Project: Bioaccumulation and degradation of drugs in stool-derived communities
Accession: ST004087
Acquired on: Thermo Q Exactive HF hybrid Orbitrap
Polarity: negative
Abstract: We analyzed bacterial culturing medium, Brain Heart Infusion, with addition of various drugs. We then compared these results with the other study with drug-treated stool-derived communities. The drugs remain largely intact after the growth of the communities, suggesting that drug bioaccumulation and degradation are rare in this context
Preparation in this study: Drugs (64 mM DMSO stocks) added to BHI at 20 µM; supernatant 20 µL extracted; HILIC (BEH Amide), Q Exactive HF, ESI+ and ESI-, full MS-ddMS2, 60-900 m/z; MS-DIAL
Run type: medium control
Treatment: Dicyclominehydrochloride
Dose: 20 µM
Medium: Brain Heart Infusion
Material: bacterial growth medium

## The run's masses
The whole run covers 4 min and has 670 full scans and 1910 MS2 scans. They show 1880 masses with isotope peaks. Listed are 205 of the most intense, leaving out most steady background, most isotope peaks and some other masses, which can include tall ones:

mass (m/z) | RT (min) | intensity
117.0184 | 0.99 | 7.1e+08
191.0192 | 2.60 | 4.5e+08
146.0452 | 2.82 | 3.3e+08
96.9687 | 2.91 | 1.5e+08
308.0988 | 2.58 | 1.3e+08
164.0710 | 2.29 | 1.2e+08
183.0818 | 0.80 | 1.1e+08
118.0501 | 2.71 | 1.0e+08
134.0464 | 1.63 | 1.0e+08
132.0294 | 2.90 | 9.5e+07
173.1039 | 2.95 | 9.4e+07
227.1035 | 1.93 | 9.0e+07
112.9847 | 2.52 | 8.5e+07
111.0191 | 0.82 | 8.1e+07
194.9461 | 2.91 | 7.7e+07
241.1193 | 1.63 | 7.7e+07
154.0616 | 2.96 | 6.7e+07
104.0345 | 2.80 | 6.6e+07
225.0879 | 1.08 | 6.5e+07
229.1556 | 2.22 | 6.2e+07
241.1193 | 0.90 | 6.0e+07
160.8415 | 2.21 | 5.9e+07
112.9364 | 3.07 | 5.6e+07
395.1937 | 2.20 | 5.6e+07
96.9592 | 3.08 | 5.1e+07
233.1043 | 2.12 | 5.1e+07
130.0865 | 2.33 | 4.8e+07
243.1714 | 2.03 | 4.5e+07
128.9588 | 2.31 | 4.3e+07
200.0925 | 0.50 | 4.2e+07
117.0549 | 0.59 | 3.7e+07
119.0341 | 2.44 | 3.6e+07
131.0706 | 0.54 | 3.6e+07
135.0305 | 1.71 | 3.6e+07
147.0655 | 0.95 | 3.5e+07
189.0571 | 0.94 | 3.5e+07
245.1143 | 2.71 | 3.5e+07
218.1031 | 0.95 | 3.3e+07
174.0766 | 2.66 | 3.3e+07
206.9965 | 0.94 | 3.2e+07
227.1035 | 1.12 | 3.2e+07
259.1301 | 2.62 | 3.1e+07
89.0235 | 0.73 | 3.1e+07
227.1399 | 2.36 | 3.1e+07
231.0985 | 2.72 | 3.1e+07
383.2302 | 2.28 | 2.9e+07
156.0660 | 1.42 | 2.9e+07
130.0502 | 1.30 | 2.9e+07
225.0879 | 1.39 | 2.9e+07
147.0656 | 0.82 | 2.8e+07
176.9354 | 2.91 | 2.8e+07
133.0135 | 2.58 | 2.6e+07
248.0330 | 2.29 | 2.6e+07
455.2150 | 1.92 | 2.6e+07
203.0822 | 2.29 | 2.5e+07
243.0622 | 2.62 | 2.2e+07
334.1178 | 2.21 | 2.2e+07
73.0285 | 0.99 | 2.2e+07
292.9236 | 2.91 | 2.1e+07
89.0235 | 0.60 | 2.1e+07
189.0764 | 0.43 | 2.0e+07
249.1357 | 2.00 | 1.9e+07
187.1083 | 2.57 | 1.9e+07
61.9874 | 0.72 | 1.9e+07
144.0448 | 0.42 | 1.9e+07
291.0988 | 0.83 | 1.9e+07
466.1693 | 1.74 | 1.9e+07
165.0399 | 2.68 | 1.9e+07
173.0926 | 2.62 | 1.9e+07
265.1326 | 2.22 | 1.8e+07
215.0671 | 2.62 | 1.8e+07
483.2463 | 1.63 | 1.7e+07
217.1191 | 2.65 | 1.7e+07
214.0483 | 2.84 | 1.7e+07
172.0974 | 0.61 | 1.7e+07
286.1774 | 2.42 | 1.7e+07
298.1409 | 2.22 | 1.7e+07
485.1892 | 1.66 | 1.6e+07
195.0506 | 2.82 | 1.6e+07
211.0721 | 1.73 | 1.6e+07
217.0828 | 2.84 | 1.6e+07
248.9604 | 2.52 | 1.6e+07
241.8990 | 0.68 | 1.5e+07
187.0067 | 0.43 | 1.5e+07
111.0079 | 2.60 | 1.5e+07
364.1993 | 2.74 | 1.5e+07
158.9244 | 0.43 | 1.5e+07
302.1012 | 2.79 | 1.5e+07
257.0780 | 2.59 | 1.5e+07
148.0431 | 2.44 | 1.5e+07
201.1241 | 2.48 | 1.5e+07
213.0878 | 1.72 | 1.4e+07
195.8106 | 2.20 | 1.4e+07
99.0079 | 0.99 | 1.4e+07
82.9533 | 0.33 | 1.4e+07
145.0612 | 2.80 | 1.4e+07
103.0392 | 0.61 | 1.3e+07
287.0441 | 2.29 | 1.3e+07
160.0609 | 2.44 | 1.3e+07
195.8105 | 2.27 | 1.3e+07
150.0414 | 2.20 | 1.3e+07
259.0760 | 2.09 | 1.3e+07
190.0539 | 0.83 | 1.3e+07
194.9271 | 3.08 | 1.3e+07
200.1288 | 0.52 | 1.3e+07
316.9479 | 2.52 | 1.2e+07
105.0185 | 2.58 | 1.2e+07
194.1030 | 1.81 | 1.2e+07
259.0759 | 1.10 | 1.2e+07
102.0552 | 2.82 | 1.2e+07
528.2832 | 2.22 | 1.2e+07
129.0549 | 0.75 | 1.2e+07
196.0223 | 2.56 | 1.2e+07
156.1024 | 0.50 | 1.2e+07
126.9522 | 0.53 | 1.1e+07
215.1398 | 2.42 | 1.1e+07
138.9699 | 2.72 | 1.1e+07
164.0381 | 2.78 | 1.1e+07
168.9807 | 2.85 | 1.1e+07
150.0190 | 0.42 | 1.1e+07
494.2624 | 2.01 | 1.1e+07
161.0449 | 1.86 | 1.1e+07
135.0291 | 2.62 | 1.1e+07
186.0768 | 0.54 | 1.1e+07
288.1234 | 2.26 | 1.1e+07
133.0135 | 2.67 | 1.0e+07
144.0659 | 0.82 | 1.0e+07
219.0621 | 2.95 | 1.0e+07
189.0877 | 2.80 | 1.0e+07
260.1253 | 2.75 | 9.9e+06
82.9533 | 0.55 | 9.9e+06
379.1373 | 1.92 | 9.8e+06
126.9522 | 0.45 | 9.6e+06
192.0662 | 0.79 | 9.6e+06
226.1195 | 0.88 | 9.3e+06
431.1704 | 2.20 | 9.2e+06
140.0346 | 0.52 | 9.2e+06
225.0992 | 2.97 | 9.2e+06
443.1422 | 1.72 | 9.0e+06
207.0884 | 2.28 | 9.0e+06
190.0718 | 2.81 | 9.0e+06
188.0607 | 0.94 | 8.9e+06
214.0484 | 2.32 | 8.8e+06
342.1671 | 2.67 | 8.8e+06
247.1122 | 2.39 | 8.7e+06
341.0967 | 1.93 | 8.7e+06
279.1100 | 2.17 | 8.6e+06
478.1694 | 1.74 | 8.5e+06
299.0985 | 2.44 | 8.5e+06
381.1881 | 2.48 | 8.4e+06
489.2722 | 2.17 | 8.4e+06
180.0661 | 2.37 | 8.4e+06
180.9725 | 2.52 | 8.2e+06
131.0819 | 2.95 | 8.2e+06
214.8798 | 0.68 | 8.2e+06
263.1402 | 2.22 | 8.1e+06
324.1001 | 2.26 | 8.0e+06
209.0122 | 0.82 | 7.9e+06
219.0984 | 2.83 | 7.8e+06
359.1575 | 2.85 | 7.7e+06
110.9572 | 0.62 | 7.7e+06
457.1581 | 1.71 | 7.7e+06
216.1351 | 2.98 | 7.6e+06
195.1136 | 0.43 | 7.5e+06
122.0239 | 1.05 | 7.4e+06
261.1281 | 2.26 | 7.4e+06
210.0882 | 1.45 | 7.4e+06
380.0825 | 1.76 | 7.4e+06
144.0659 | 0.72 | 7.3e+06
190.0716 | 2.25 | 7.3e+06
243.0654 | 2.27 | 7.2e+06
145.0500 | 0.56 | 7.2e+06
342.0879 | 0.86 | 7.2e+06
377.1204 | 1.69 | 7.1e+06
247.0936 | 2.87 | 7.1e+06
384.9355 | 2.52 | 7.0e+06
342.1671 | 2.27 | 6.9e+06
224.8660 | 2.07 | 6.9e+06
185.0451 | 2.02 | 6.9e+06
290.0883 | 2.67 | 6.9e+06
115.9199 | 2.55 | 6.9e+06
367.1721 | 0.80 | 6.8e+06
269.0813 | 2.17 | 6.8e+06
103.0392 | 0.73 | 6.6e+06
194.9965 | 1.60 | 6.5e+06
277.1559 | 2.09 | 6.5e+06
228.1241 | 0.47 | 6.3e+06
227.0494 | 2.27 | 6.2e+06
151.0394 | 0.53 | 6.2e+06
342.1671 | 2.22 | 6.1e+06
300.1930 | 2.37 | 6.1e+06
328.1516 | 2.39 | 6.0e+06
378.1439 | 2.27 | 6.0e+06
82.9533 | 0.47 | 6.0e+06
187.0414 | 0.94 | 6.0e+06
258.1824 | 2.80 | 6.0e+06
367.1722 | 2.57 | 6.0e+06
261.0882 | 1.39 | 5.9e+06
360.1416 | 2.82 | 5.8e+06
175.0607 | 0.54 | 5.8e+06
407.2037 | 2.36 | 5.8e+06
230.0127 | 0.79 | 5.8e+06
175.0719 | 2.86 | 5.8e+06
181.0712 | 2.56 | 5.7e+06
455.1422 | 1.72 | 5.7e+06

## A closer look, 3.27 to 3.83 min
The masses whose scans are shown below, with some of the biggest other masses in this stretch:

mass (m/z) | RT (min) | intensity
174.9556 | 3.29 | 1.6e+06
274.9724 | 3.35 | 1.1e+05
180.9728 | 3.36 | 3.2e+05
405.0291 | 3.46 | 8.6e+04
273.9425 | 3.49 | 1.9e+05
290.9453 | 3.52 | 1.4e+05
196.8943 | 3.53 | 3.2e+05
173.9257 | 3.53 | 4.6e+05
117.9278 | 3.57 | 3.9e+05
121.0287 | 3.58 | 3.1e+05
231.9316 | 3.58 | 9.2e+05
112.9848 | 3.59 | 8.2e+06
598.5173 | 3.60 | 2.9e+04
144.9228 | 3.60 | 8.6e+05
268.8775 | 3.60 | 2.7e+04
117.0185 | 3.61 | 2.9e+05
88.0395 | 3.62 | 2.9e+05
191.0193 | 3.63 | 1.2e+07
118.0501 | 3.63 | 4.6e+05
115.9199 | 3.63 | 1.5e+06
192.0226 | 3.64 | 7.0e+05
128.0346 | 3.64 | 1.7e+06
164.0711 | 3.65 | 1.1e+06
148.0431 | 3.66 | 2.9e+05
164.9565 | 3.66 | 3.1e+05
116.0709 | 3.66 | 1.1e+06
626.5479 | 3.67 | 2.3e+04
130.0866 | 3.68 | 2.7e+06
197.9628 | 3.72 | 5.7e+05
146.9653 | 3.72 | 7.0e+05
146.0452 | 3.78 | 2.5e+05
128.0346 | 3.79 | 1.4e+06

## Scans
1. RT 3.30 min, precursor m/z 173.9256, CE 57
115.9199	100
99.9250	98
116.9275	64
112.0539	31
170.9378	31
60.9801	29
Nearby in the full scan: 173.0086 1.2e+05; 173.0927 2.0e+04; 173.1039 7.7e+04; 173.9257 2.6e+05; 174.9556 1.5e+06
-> Likely metal adduct ion.

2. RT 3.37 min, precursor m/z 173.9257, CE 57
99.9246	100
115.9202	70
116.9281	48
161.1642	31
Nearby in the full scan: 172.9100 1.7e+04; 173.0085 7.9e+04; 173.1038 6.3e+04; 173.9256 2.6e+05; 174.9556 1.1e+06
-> Likely metal adduct ion.

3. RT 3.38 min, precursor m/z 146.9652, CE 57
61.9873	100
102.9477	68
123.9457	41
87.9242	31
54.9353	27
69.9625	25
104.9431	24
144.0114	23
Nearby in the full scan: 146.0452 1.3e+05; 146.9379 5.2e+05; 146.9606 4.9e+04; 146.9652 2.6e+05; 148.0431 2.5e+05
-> Likely inorganic or metal-containing ion. The spectrum may be mixed.

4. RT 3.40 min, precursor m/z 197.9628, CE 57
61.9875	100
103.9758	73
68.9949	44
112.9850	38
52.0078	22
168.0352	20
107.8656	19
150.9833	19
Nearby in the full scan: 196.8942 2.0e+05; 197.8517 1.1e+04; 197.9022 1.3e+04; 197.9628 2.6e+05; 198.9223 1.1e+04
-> Likely salt cluster ion: C2NO5F3Na-.

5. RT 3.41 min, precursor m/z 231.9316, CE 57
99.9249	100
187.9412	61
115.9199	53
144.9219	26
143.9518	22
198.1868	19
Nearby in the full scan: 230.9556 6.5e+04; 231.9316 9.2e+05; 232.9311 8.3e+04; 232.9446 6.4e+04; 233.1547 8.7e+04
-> Likely inorganic or metal-containing ion.

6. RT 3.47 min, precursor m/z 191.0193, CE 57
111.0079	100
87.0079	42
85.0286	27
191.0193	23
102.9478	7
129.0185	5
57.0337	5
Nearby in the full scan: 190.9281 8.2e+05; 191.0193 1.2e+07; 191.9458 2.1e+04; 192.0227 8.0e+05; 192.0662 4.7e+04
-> [M-H]- of Citric acid (C6H8O7); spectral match. O=C(O)CC(O)(CC(=O)O)C(=O)O.
Annotated peaks:
- m/z 57.0337 C3H5O-
- m/z 85.0286 C4H5O2-
- m/z 87.0079 C3H3O3-
- m/z 111.0079 C5H3O3-
- m/z 129.0185 C5H5O4-
- m/z 191.0193 C6H7O7- precursor

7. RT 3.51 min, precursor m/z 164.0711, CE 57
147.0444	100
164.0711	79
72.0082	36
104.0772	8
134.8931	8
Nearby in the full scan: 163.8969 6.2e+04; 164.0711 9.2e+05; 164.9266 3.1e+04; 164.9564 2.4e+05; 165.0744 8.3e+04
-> Likely formula C9H11NO2 ([M-H]-, ion C9H10NO2-).
Candidates for C9H11NO2 [M-H]-, with the chance of each:
- Phenylalanine, NC(Cc1ccccc1)C(=O)O (0.36)
- none of these (0.64)
Annotated peaks:
- m/z 72.0082 C2H2NO2-
- m/z 147.0444 C9H7O2-
- m/z 164.0711 C9H10NO2- precursor

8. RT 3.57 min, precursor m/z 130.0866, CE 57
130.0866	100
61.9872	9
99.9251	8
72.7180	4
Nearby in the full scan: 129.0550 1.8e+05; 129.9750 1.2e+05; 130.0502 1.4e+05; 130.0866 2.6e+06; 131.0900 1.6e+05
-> Composition C6H12NO2-; not identified further. A better scan would help confirm this.

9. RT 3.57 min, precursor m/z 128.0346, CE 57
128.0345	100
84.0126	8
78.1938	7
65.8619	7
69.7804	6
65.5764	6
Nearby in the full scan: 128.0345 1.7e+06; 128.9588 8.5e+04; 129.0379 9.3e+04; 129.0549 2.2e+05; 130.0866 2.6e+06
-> Best ion formula, uncertain: C5H6NO3-. A better scan would help confirm this.

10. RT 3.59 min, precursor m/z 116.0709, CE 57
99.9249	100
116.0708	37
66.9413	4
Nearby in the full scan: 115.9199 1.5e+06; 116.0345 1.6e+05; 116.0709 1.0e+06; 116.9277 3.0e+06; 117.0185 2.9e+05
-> Best ion formula, uncertain: C5H10NO2-. The spectrum may be mixed.

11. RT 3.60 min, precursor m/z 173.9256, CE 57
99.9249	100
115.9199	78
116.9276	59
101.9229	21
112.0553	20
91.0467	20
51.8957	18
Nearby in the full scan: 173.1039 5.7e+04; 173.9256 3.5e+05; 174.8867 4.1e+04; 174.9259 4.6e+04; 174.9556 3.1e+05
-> Likely metal adduct ion.

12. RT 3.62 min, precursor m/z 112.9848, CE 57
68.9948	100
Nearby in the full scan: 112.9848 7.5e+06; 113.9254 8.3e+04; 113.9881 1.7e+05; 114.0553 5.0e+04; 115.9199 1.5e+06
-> Likely Trifluoroacetic acid, O=C(O)C(F)(F)F (C2HF3O2, [M-H]-). A better scan would help confirm this.
Candidates for C2HF3O2 [M-H]-, with the chance of each:
- Trifluoroacetic acid, O=C(O)C(F)(F)F (0.77)
- none of these (0.23)
Annotated peaks:
- m/z 68.9948 CF3-

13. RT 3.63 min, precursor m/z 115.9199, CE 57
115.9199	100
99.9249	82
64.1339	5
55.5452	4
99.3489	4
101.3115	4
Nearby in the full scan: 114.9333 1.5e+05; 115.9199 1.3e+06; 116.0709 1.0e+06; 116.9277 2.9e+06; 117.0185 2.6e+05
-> Likely inorganic or metal-containing ion. A better scan would help confirm this.

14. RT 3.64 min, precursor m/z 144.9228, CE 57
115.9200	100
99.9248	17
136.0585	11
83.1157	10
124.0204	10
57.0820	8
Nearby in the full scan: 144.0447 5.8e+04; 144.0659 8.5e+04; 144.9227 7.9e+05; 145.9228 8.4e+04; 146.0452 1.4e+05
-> Likely iron adduct ion: FeC2HO4-. A better scan would help confirm this.

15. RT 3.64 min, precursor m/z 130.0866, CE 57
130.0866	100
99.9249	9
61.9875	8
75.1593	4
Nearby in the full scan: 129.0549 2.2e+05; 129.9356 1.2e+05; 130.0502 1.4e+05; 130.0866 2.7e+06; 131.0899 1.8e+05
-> Best ion formula, uncertain: C6H12NO2-. A better scan would help confirm this.

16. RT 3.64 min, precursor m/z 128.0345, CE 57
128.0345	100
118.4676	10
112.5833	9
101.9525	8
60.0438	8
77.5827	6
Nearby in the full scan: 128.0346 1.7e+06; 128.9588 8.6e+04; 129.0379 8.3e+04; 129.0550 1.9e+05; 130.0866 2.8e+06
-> Best ion formula, uncertain: C5H6NO3-. A better scan would help confirm this.

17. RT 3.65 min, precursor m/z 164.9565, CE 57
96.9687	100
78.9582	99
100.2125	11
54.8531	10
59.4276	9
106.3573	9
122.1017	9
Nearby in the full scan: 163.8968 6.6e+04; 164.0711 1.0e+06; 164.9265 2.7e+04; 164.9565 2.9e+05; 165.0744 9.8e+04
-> Best ion formula, uncertain: C2H3ClNaO5-. Another ion of the same compound would help confirm this.
Annotated peaks:
- m/z 78.9582 CClO2-
- m/z 96.9687 CH2ClO3-

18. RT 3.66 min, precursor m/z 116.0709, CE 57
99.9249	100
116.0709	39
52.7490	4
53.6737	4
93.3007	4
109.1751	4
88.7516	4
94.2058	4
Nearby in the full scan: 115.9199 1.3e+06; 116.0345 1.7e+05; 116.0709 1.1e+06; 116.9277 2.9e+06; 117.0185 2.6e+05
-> Composition C5H10NO2-; not identified further. A better scan would help confirm this. The spectrum may be mixed.

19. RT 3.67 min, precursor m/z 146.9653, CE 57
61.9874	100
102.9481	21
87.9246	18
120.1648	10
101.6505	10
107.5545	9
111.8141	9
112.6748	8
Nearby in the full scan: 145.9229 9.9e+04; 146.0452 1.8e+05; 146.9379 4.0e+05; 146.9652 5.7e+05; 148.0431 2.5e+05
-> Likely inorganic or metal-containing ion. A better scan would help confirm this. The spectrum may be mixed.

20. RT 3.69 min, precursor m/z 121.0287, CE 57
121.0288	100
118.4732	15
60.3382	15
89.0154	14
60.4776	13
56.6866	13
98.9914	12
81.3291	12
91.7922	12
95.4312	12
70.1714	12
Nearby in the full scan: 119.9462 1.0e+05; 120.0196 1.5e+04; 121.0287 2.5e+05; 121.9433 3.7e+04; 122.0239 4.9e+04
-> Best ion formula, uncertain: C7H5O2-. May be an in-source fragment. Some main peaks are unassigned, so the spectrum may be mixed.

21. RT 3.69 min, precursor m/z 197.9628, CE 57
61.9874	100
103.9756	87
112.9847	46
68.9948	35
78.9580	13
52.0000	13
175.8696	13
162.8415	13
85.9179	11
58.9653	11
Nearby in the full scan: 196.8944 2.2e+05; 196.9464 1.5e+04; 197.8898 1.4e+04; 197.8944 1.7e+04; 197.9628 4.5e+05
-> Likely salt cluster ion: C2NO5F3Na-.

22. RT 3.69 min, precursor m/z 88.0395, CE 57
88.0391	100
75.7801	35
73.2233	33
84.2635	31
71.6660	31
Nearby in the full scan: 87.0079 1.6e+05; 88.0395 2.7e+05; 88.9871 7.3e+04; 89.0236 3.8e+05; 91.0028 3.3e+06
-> Best ion formula, uncertain: C3H6NO2-. May be an in-source fragment. Some main peaks are unassigned, so the spectrum may be mixed.

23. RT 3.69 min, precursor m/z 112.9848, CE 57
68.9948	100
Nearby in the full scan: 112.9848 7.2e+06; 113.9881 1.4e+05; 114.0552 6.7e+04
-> Likely Trifluoroacetic acid, O=C(O)C(F)(F)F (C2HF3O2, [M-H]-). Likely class: Carboxylic acids and derivatives. A better scan would help confirm this.
Candidates for C2HF3O2 [M-H]-, with the chance of each:
- Trifluoroacetic acid, O=C(O)C(F)(F)F (0.77)
- none of these (0.23)
Annotated peaks:
- m/z 68.9948 CF3-

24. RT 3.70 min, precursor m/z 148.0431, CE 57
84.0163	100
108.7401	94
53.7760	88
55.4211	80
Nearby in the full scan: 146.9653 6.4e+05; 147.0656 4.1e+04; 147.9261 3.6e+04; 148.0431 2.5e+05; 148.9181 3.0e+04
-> Best ion formula, uncertain: C5H8NO4-. What was isolated is the M+2 isotope of that ion.

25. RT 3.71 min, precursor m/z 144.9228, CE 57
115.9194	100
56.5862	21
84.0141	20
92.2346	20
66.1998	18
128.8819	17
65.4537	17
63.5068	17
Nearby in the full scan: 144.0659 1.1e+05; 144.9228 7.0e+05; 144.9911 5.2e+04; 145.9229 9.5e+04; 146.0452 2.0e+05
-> Likely iron adduct ion: FeC2HO4-. A better scan would help confirm this.

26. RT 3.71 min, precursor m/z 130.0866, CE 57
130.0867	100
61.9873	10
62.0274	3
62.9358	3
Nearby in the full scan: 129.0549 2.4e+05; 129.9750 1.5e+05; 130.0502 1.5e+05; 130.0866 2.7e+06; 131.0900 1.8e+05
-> Best ion formula, uncertain: C6H12NO2-.

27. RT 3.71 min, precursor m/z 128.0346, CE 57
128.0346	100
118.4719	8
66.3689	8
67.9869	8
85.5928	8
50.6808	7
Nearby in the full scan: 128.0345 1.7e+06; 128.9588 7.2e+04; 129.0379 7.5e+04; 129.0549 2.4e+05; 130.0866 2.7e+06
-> Best ion formula, uncertain: C5H6NO3-. A better scan would help confirm this.

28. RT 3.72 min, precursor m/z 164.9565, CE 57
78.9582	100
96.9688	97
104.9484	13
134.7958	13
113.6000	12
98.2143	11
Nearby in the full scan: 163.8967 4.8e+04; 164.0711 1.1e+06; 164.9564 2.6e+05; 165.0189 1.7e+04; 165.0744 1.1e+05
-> Best ion formula, uncertain: C2H3ClNaO5-. Another ion of the same compound would help confirm this.
Annotated peaks:
- m/z 78.9582 CClO2-
- m/z 96.9688 CH2ClO3-

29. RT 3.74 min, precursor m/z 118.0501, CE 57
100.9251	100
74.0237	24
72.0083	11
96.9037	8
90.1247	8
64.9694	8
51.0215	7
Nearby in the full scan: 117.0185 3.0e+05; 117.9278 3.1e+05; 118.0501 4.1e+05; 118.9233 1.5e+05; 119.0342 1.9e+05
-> Composition C4H8NO3-; not identified further. A better scan would help confirm this. The spectrum may be mixed.

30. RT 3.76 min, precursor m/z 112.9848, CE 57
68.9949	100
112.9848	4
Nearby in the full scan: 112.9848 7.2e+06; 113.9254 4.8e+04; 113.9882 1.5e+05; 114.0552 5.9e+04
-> Likely Trifluoroacetic acid, O=C(O)C(F)(F)F (C2HF3O2, [M-H]-). Likely class: Carboxylic acids and derivatives. A better scan would help confirm this.
Candidates for C2HF3O2 [M-H]-, with the chance of each:
- Trifluoroacetic acid, O=C(O)C(F)(F)F (0.77)
- none of these (0.23)
Annotated peaks:
- m/z 68.9949 CF3-
- m/z 112.9848 C2F3O2- precursor

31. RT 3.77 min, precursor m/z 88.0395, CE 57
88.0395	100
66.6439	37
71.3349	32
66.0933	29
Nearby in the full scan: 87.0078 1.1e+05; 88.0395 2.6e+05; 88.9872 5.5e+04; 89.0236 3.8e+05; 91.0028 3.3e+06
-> Best ion formula, uncertain: C3H6NO2-. May be an in-source fragment.

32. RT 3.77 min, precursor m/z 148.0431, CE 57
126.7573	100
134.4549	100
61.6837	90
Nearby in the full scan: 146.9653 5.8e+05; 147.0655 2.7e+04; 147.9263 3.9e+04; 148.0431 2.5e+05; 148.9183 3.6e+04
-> Best ion formula, uncertain: C5H8NO4-. What was isolated is the M+2 isotope of that ion.

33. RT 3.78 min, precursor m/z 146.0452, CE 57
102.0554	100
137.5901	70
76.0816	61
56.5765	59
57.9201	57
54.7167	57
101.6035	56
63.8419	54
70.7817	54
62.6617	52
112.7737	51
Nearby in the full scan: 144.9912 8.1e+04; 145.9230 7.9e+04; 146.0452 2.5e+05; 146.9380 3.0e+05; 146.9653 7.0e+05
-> Likely formula C5H9NO4 ([M-H]-, ion C5H8NO4-). Some main peaks are unassigned, so the spectrum may be mixed.

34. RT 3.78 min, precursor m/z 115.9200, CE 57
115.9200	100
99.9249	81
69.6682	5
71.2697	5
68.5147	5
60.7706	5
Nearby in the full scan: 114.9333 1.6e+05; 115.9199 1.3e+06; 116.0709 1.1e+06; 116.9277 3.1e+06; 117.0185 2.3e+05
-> Likely inorganic or metal-containing ion. A better scan would help confirm this. The spectrum may be mixed.

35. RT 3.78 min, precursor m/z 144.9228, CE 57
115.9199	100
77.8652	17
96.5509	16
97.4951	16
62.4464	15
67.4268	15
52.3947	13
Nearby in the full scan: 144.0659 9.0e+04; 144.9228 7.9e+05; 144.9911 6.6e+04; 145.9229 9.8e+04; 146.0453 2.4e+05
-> Likely iron adduct ion: FeC2HO4-. A better scan would help confirm this.

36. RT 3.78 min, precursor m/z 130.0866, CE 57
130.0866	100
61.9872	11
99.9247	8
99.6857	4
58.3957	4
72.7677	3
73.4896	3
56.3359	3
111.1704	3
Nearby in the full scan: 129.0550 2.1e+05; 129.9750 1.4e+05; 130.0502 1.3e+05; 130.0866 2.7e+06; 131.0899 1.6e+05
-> Best ion formula, uncertain: C6H12NO2-. A better scan would help confirm this.

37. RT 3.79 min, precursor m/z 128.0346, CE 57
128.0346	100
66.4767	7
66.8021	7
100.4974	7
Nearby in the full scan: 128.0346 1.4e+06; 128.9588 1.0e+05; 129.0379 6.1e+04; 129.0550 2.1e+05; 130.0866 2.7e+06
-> Best ion formula, uncertain: C5H6NO3-. A better scan would help confirm this.

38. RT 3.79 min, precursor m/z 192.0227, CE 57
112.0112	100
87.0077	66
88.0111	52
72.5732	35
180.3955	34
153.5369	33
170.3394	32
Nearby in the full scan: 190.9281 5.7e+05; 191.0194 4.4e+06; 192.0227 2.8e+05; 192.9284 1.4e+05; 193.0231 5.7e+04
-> Composition C6H7O7-; not identified further. What was isolated is the M+1 isotope of that ion.

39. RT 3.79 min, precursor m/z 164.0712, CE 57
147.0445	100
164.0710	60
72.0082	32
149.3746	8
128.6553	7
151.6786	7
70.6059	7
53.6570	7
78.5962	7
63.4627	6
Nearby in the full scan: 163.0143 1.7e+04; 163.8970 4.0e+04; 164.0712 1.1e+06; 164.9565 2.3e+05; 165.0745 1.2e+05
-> C9H11NO2, seen as [M-H]-; assigned to Phenylalanine, NC(Cc1ccccc1)C(=O)O. Likely class: Carboxylic acids and derivatives.
Candidates for C9H11NO2 [M-H]-, with the chance of each:
- Phenylalanine, NC(Cc1ccccc1)C(=O)O (0.97)
- none of these (0.03)
Annotated peaks:
- m/z 72.0082 C2H2NO2-
- m/z 147.0445 C9H7O2-
- m/z 164.0710 C9H10NO2- precursor

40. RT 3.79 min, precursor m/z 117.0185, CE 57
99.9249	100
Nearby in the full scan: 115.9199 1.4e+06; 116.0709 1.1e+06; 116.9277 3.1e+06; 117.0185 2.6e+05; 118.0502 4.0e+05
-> Composition C4H5O4-; not identified further. The spectrum may be mixed.

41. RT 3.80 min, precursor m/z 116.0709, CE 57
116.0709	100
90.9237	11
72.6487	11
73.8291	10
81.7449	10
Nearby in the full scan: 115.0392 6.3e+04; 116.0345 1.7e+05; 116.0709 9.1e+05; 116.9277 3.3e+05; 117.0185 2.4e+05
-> Composition C5H10NO2-; not identified further. A better scan would help confirm this.

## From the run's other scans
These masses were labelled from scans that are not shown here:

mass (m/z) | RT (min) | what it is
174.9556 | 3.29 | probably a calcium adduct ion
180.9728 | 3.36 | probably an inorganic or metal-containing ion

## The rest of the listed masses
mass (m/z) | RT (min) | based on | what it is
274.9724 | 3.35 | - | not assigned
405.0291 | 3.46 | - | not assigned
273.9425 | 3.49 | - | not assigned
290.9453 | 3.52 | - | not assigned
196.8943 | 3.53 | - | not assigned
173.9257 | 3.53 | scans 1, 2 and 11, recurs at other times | probably a metal adduct ion (perhaps background, or a peak's tail)
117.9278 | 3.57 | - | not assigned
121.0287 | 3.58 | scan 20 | tentatively C7H5O2- (the spectrum may be mixed)
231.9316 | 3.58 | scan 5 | probably an inorganic or metal-containing ion
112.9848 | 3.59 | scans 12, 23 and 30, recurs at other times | likely Trifluoroacetic acid, C2HF3O2 [M-H]-, usually a lab contaminant (perhaps background, or a peak's tail)
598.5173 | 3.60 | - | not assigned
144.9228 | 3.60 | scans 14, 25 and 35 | probably an iron adduct ion
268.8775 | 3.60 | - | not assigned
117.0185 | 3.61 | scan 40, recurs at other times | probably C4H5O4- (the spectrum may be mixed) (perhaps background, or a peak's tail)
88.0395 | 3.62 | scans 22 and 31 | tentatively C3H6NO2- (the spectrum may be mixed)
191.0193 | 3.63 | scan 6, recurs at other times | putatively Citric acid, C6H8O7 [M-H]- (perhaps background, or a peak's tail)
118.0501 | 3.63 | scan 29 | probably C4H8NO3- (the spectrum may be mixed)
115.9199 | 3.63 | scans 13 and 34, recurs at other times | probably an inorganic or metal-containing ion (perhaps background, or a peak's tail)
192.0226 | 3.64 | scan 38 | perhaps an isotope peak of C6H7O7-
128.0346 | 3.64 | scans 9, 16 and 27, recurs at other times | tentatively C5H6NO3- (perhaps background, or a peak's tail)
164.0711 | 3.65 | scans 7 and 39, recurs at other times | Phenylalanine, C9H11NO2 [M-H]- (perhaps background, or a peak's tail)
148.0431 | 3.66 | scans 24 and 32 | perhaps an isotope peak of C5H8NO4-
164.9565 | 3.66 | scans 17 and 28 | tentatively C2H3ClNaO5-
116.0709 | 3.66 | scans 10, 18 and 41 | tentatively C5H10NO2- (the spectrum may be mixed)
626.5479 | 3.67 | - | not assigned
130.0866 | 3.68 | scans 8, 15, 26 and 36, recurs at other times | probably C6H12NO2- (perhaps background, or a peak's tail)
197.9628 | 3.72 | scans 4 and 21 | probably a salt cluster ion
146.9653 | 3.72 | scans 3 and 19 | probably an inorganic or metal-containing ion
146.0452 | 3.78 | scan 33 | probably C5H9NO4 [M-H]- (the spectrum may be mixed)
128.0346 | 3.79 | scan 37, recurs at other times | tentatively C5H6NO3- (perhaps background, or a peak's tail)